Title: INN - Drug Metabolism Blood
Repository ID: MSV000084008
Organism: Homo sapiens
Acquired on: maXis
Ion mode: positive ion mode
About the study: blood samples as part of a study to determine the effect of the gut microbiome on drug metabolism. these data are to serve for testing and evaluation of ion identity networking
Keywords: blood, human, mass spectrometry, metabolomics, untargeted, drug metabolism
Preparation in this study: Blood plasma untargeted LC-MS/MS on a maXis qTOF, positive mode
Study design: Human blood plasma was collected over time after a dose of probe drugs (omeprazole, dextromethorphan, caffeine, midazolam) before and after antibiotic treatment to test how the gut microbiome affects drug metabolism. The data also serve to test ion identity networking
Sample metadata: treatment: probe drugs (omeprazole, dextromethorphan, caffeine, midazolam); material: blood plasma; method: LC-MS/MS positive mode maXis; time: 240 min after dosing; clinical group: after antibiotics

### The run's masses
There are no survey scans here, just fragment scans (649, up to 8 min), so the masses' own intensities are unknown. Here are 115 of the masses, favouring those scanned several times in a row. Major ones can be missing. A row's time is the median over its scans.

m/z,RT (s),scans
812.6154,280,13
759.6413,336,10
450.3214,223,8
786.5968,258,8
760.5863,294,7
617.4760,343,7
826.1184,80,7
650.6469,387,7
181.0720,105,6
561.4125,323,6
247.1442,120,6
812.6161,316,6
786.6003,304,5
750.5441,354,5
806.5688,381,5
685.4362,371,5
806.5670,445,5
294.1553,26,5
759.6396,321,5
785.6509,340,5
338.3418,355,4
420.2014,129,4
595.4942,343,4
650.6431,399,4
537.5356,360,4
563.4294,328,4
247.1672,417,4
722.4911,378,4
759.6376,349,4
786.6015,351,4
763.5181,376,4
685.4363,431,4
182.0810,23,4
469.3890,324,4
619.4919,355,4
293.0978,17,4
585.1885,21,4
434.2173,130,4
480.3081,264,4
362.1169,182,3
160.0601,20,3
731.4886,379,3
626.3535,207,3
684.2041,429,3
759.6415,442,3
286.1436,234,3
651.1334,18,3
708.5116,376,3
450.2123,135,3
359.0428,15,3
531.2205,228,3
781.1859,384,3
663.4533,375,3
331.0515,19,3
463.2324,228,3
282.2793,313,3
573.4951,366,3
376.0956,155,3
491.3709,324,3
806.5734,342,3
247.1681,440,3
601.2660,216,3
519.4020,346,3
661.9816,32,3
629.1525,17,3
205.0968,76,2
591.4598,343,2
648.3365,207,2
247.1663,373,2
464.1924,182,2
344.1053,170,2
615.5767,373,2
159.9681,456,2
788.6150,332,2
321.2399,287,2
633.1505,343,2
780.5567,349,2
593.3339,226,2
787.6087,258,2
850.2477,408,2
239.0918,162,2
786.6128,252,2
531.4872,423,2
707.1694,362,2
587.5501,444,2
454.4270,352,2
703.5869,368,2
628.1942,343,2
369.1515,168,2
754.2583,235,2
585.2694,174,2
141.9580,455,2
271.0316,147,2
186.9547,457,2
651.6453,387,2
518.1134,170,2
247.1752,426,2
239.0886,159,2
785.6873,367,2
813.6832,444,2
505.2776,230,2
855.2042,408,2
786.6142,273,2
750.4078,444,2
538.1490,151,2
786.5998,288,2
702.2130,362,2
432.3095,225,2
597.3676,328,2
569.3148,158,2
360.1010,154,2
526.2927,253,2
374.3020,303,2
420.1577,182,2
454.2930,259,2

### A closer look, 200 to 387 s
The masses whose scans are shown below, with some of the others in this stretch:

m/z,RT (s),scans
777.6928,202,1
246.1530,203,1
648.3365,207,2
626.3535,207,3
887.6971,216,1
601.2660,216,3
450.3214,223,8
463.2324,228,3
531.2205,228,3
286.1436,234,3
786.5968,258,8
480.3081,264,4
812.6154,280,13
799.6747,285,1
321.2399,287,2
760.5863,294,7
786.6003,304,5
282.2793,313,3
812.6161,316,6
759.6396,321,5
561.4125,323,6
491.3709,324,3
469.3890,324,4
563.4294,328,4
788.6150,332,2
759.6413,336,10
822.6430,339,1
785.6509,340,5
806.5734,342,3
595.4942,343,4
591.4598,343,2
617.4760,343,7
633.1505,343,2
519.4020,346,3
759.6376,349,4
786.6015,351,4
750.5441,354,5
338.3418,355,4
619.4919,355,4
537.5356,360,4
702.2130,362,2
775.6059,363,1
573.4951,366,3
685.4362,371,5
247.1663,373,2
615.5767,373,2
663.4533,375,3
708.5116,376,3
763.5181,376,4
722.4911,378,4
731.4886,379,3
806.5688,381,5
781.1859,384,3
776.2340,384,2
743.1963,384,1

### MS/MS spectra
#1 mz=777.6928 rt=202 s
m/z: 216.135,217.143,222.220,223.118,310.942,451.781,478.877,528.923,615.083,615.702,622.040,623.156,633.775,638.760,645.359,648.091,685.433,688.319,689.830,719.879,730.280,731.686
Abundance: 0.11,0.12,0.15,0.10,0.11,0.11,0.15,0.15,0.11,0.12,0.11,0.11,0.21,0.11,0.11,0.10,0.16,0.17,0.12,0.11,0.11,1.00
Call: Tentative composition C47H94NaO6+. A better scan would help confirm this. Some main peaks are unassigned, so the spectrum may be mixed.

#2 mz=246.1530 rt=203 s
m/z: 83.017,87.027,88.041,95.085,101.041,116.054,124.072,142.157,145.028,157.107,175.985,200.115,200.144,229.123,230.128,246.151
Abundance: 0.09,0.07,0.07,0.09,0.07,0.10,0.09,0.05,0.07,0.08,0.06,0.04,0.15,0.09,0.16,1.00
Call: Composition C12H24NO2S+; not identified further. A better scan would help confirm this.

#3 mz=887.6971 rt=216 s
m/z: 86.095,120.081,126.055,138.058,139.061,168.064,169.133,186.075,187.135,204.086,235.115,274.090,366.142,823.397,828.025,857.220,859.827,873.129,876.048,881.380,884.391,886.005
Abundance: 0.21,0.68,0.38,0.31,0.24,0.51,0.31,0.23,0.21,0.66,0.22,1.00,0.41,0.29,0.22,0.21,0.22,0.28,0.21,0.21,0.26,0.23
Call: By mass alone: 86.095 C5H12N+.

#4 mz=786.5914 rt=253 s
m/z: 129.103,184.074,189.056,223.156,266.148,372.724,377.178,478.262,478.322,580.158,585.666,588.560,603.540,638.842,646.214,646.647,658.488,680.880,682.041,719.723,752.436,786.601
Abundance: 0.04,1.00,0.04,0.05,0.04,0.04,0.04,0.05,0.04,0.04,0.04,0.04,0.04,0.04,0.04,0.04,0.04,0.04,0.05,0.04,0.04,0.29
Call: Tentative composition C44H85NO8P+. A better scan would help confirm this. Confidence 0.81.
Assigned peaks:
  786.601: precursor
  478.262: C22H41NO8P+

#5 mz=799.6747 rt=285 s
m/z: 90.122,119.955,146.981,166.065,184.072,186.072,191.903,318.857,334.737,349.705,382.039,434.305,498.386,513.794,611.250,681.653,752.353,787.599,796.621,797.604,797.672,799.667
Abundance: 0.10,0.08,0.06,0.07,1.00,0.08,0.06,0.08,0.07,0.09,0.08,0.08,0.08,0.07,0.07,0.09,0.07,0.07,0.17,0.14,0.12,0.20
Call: Tentatively the lipid SM 41:2;O2 (C46H91N2O6P, [M+H]+). Confidence 0.58.
Assigned peaks:
  799.667: precursor
  184.072: C5H15NO4P+

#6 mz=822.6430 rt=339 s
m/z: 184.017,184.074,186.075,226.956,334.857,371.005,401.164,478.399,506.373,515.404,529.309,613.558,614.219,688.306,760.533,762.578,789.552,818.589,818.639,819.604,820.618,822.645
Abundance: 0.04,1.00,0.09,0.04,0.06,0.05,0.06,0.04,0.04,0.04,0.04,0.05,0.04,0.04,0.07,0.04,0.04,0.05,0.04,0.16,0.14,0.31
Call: Tentative composition C45H90N3NaO6P+. This ion alone may not settle the call. Confidence 0.67.
Assigned peaks:
  822.645: precursor
  762.578: C43H82NNaO6P+ (loss of C2H8N2)

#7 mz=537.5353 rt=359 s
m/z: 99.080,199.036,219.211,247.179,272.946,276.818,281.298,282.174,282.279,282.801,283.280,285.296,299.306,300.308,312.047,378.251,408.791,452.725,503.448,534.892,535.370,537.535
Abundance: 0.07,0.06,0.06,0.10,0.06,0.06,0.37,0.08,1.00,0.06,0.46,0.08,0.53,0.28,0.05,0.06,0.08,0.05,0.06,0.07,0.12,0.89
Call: [M+H]+ of C34H68N2O2; a weak lead is N-[2-(hexadecanoylamino)ethyl]hexadecanamide, CCCCCCCCCCCCCCCC(=O)NCCNC(=O)CCCCCCCCCCCCCCC or something close to it. A better scan would help confirm this. Confidence 0.63.
Assigned peaks:
  537.535: precursor
  299.306: C18H39N2O+
  282.279: C18H36NO+
  281.298: C18H37N2+
  219.211: C16H27+
  99.080: C6H11O+

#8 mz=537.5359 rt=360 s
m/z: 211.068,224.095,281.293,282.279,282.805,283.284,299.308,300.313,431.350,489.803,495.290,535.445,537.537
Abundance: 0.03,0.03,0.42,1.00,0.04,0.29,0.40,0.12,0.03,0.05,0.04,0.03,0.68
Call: [M+H]+ of C34H68N2O2; a weak lead is N-[2-(hexadecanoylamino)ethyl]hexadecanamide, CCCCCCCCCCCCCCCC(=O)NCCNC(=O)CCCCCCCCCCCCCCC or something close to it. Confidence 0.66.
Assigned peaks:
  537.537: precursor
  299.308: C18H39N2O+
  282.279: C18H36NO+
  281.293: C18H37N2+

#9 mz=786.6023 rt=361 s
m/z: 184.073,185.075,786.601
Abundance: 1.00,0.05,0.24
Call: Tentative composition C44H85NO8P+. Confidence 0.88.
Assigned peaks:
  786.601: precursor
  184.073: C5H15NO4P+

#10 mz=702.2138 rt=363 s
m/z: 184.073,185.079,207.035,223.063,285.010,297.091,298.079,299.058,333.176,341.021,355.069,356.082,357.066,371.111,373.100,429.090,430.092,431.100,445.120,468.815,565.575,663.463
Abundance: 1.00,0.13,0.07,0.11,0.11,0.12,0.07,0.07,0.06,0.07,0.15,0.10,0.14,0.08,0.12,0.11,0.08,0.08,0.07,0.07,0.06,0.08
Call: Reads as siloxane background ion. A better scan would help confirm this. Confidence 0.92.

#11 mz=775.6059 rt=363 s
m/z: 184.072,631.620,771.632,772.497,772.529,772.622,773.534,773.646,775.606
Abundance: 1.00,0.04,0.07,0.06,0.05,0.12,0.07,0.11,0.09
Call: Tentative composition C42H84N2O8P+. This ion alone may not settle the call. Confidence 0.72.
Assigned peaks:
  184.072: C5H15NO4P+

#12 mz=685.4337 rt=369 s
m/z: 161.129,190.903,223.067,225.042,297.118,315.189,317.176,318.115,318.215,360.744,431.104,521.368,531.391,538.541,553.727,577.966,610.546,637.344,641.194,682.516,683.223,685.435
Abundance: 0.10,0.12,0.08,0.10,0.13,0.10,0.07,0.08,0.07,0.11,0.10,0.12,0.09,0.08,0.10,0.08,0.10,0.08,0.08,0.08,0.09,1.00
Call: Tentative composition C42H63NaO4P+. This ion alone may not settle the call.

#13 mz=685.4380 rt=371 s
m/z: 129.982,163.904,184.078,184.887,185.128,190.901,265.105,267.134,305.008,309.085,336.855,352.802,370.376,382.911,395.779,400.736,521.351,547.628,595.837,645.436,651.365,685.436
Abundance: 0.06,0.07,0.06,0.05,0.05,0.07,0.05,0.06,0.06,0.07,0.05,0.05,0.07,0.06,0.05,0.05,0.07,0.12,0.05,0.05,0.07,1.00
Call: Composition C42H63NaO4P+; not identified further. This ion alone may not settle the call.

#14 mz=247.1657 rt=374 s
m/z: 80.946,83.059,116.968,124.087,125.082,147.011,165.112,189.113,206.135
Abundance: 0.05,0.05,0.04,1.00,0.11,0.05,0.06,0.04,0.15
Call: Tentative composition C12H19N6+. Confidence 0.74.
Assigned peaks:
  165.112: C8H13N4+ (loss of C4H6N2)
  125.082: C5H9N4+ (loss of C7H10N2)
  124.087: C6H10N3+ (loss of C6H9N3)
  83.059: C4H7N2+ (loss of C8H12N4)

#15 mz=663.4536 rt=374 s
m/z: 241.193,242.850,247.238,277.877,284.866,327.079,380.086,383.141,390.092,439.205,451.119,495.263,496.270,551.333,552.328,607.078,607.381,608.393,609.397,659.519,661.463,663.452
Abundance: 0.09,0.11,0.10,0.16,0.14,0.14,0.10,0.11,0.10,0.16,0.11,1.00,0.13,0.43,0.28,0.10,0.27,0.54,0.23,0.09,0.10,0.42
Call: [M+H]+ of C42H63O4P; a weak lead is Tris(2,4-di-tert-butylphenyl)phosphate, CC(C)(C)c1ccc(OP(=O)(Oc2ccc(C(C)(C)C)cc2C(C)(C)C)Oc2ccc(C(C)(C)C)cc2C(C)(C)C)c(C(C)(C)C)c1 or something close to it. Confidence 0.56.
Ranked candidates for C42H63O4P [M+H]+:
  Tris(2,4-di-tert-butylphenyl)phosphate, CC(C)(C)c1ccc(OP(=O)(Oc2ccc(C(C)(C)C)cc2C(C)(C)C)Oc2ccc(C(C)(C)C)cc2C(C)(C)C)c(C(C)(C)C)c1, p=0.45
  tris(2,6-ditert-butylphenyl) phosphate, CC(C)(C)c1cccc(C(C)(C)C)c1OP(=O)(Oc1c(C(C)(C)C)cccc1C(C)(C)C)Oc1c(C(C)(C)C)cccc1C(C)(C)C, p=0.06
  other, p=0.49
Assigned peaks:
  663.452: precursor
  551.333: C34H48O4P+ (loss of C8H16)
  495.263: C30H40O4P+ (loss of C12H24)
  439.205: C26H32O4P+
  383.141: C22H24O4P+
  241.193: C18H25+

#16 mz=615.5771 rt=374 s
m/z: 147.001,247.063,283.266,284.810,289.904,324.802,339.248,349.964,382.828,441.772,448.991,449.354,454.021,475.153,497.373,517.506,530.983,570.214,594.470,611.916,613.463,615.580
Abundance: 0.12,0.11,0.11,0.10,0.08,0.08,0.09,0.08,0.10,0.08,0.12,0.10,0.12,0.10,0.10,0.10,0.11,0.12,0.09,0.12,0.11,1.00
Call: Tentative composition C38H76N2NaO2+. This ion alone may not settle the call.

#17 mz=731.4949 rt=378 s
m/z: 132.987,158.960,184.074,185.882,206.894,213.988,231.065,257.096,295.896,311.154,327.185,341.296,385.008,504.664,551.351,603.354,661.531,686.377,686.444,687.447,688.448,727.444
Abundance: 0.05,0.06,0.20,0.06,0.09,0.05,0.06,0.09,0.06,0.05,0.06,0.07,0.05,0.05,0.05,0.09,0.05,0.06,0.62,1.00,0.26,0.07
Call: Tentative composition C41H73NaO7P+. This ion alone may not settle the call. Some main peaks are unassigned, so the spectrum may be mixed.

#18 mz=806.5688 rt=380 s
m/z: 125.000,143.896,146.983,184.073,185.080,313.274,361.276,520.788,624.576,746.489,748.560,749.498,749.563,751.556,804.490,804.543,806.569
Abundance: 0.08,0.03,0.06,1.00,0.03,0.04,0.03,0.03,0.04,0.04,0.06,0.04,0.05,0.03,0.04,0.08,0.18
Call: C46H81NO8P+; most likely C46H80NO8P as [M+H]+. No structure assigned. A better scan would help confirm this. Confidence 0.82.
Assigned peaks:
  806.569: precursor
  748.560: C44H79NO6P+ (loss of C2H2O2)
  184.073: C5H15NO4P+
  146.983: C4H4O4P+
  125.000: C2H6O4P+

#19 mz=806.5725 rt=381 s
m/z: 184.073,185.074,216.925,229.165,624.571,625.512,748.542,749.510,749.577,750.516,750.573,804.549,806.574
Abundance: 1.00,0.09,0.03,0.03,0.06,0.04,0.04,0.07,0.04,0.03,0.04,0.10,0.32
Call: Lipid: PC 38:6 (C46H80NO8P, [M+H]+).
Assigned peaks:
  806.574: precursor
  750.573: C44H81NO6P+ (loss of C2O2)
  749.510: C43H74O8P+ (loss of C3H7N)
  624.571: C42H74NO2+ (loss of C4H7O6P)
  184.073: C5H15NO4P+

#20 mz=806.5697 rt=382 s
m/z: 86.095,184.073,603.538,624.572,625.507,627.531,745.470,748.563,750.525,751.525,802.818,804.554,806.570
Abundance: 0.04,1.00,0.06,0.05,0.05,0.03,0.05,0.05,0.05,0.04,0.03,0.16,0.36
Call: PC 38:6, C46H80NO8P, [M+H]+; phosphatidylcholine by its class-specific fragments.
Assigned peaks:
  806.570: precursor
  748.563: C44H79NO6P+ (loss of C2H2O2)
  624.572: C42H74NO2+ (loss of C4H7O6P)
  603.538: C39H71O4+
  184.073: C5H15NO4P+
  86.095: C5H12N+

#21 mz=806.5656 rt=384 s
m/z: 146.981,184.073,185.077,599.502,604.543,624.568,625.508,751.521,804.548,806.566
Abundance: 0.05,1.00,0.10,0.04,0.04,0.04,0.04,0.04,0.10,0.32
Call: C46H81NO8P+; most likely C46H80NO8P as [M+H]+. No structure assigned. A better scan would help confirm this. Confidence 0.82.
Assigned peaks:
  806.566: precursor
  184.073: C5H15NO4P+

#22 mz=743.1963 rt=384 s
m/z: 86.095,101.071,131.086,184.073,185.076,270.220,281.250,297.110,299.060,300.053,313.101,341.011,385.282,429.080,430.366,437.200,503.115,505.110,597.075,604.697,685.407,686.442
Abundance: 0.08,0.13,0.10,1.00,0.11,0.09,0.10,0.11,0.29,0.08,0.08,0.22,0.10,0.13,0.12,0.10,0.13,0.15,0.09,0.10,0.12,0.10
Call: By mass alone: 101.071 C4H9N2O+, 86.095 C5H12N+.

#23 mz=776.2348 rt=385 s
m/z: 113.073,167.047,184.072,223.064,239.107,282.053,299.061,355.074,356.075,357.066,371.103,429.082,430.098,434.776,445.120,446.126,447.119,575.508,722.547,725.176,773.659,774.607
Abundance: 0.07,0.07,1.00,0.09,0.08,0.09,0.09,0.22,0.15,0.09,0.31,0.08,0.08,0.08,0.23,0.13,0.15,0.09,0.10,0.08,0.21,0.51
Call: Reads as siloxane background ion. A better scan would help confirm this. Confidence 0.92.

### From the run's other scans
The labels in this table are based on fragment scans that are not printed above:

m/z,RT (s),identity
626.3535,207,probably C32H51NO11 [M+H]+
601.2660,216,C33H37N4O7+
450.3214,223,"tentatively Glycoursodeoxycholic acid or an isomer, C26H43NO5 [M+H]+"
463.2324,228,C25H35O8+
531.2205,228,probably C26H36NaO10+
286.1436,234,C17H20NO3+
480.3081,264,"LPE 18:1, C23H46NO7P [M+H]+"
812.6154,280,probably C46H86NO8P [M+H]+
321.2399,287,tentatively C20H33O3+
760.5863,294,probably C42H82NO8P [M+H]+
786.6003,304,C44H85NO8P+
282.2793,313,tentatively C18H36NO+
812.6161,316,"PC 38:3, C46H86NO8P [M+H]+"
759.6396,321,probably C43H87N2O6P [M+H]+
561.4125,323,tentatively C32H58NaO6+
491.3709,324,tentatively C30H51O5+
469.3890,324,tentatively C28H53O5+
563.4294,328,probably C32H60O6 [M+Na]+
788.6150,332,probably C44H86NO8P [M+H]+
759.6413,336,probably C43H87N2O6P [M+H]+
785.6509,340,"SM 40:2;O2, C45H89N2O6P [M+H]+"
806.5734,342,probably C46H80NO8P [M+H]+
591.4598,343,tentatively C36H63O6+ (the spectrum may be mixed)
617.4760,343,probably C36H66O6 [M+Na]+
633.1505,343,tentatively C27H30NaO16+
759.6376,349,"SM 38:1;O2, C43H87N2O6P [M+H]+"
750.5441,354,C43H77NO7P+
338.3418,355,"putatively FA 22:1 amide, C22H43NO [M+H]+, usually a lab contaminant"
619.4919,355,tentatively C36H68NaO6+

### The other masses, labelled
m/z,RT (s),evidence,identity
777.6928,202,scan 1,tentatively C47H94NaO6+ (the spectrum may be mixed)
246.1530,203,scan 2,probably C12H24NO2S+
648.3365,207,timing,probably [M+Na]+ of the molecule that gives 626.3535 (C32H51NO11)
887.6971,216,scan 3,unlabelled
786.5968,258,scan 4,tentatively C44H85NO8P+
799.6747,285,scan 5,"tentatively SM 41:2;O2, C46H91N2O6P [M+H]+"
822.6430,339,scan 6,tentatively C45H90N3NaO6P+
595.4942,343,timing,probably [M+H]+ of the molecule that gives 617.4760 (C36H66O6)
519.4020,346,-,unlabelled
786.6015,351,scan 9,tentatively C44H85NO8P+
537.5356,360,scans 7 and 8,"tentatively N-[2-(hexadecanoylamino)ethyl]hexadecanamide or an isomer, C34H68N2O2 [M+H]+, usually a lab contaminant"
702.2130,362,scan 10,probably a siloxane background ion
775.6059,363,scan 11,tentatively C42H84N2O8P+
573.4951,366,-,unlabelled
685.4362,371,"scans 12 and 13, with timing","probably [M+Na]+ of the molecule that gives 663.4533 (tentatively Tris(2,4-di-tert-butylphenyl)phosphate or an isomer), usually a lab contaminant"
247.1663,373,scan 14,tentatively C12H19N6+
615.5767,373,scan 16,tentatively C38H76N2NaO2+
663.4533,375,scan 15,"tentatively Tris(2,4-di-tert-butylphenyl)phosphate or an isomer, C42H63O4P [M+H]+, usually a lab contaminant"
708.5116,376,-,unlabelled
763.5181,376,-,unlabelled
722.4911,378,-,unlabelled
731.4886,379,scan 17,tentatively C41H73NaO7P+ (the spectrum may be mixed)
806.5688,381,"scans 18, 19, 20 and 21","PC 38:6, C46H80NO8P [M+H]+"
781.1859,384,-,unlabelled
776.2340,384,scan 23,probably a siloxane background ion
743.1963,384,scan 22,unlabelled

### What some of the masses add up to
- At 207 s, 2 masses probably come from one molecule, C32H51NO11: 626.3535 [M+H]+ and 648.3365 [M+Na]+.
- At 343 s, 2 masses probably come from one molecule, C36H66O6: 617.4760 [M+Na]+ and 595.4942 [M+H]+.
- At 375 s, 2 masses probably come from one molecule, tentatively Tris(2,4-di-tert-butylphenyl)phosphate or an isomer (C42H63O4P), usually a lab contaminant: 663.4533 [M+H]+ and 685.4362 [M+Na]+.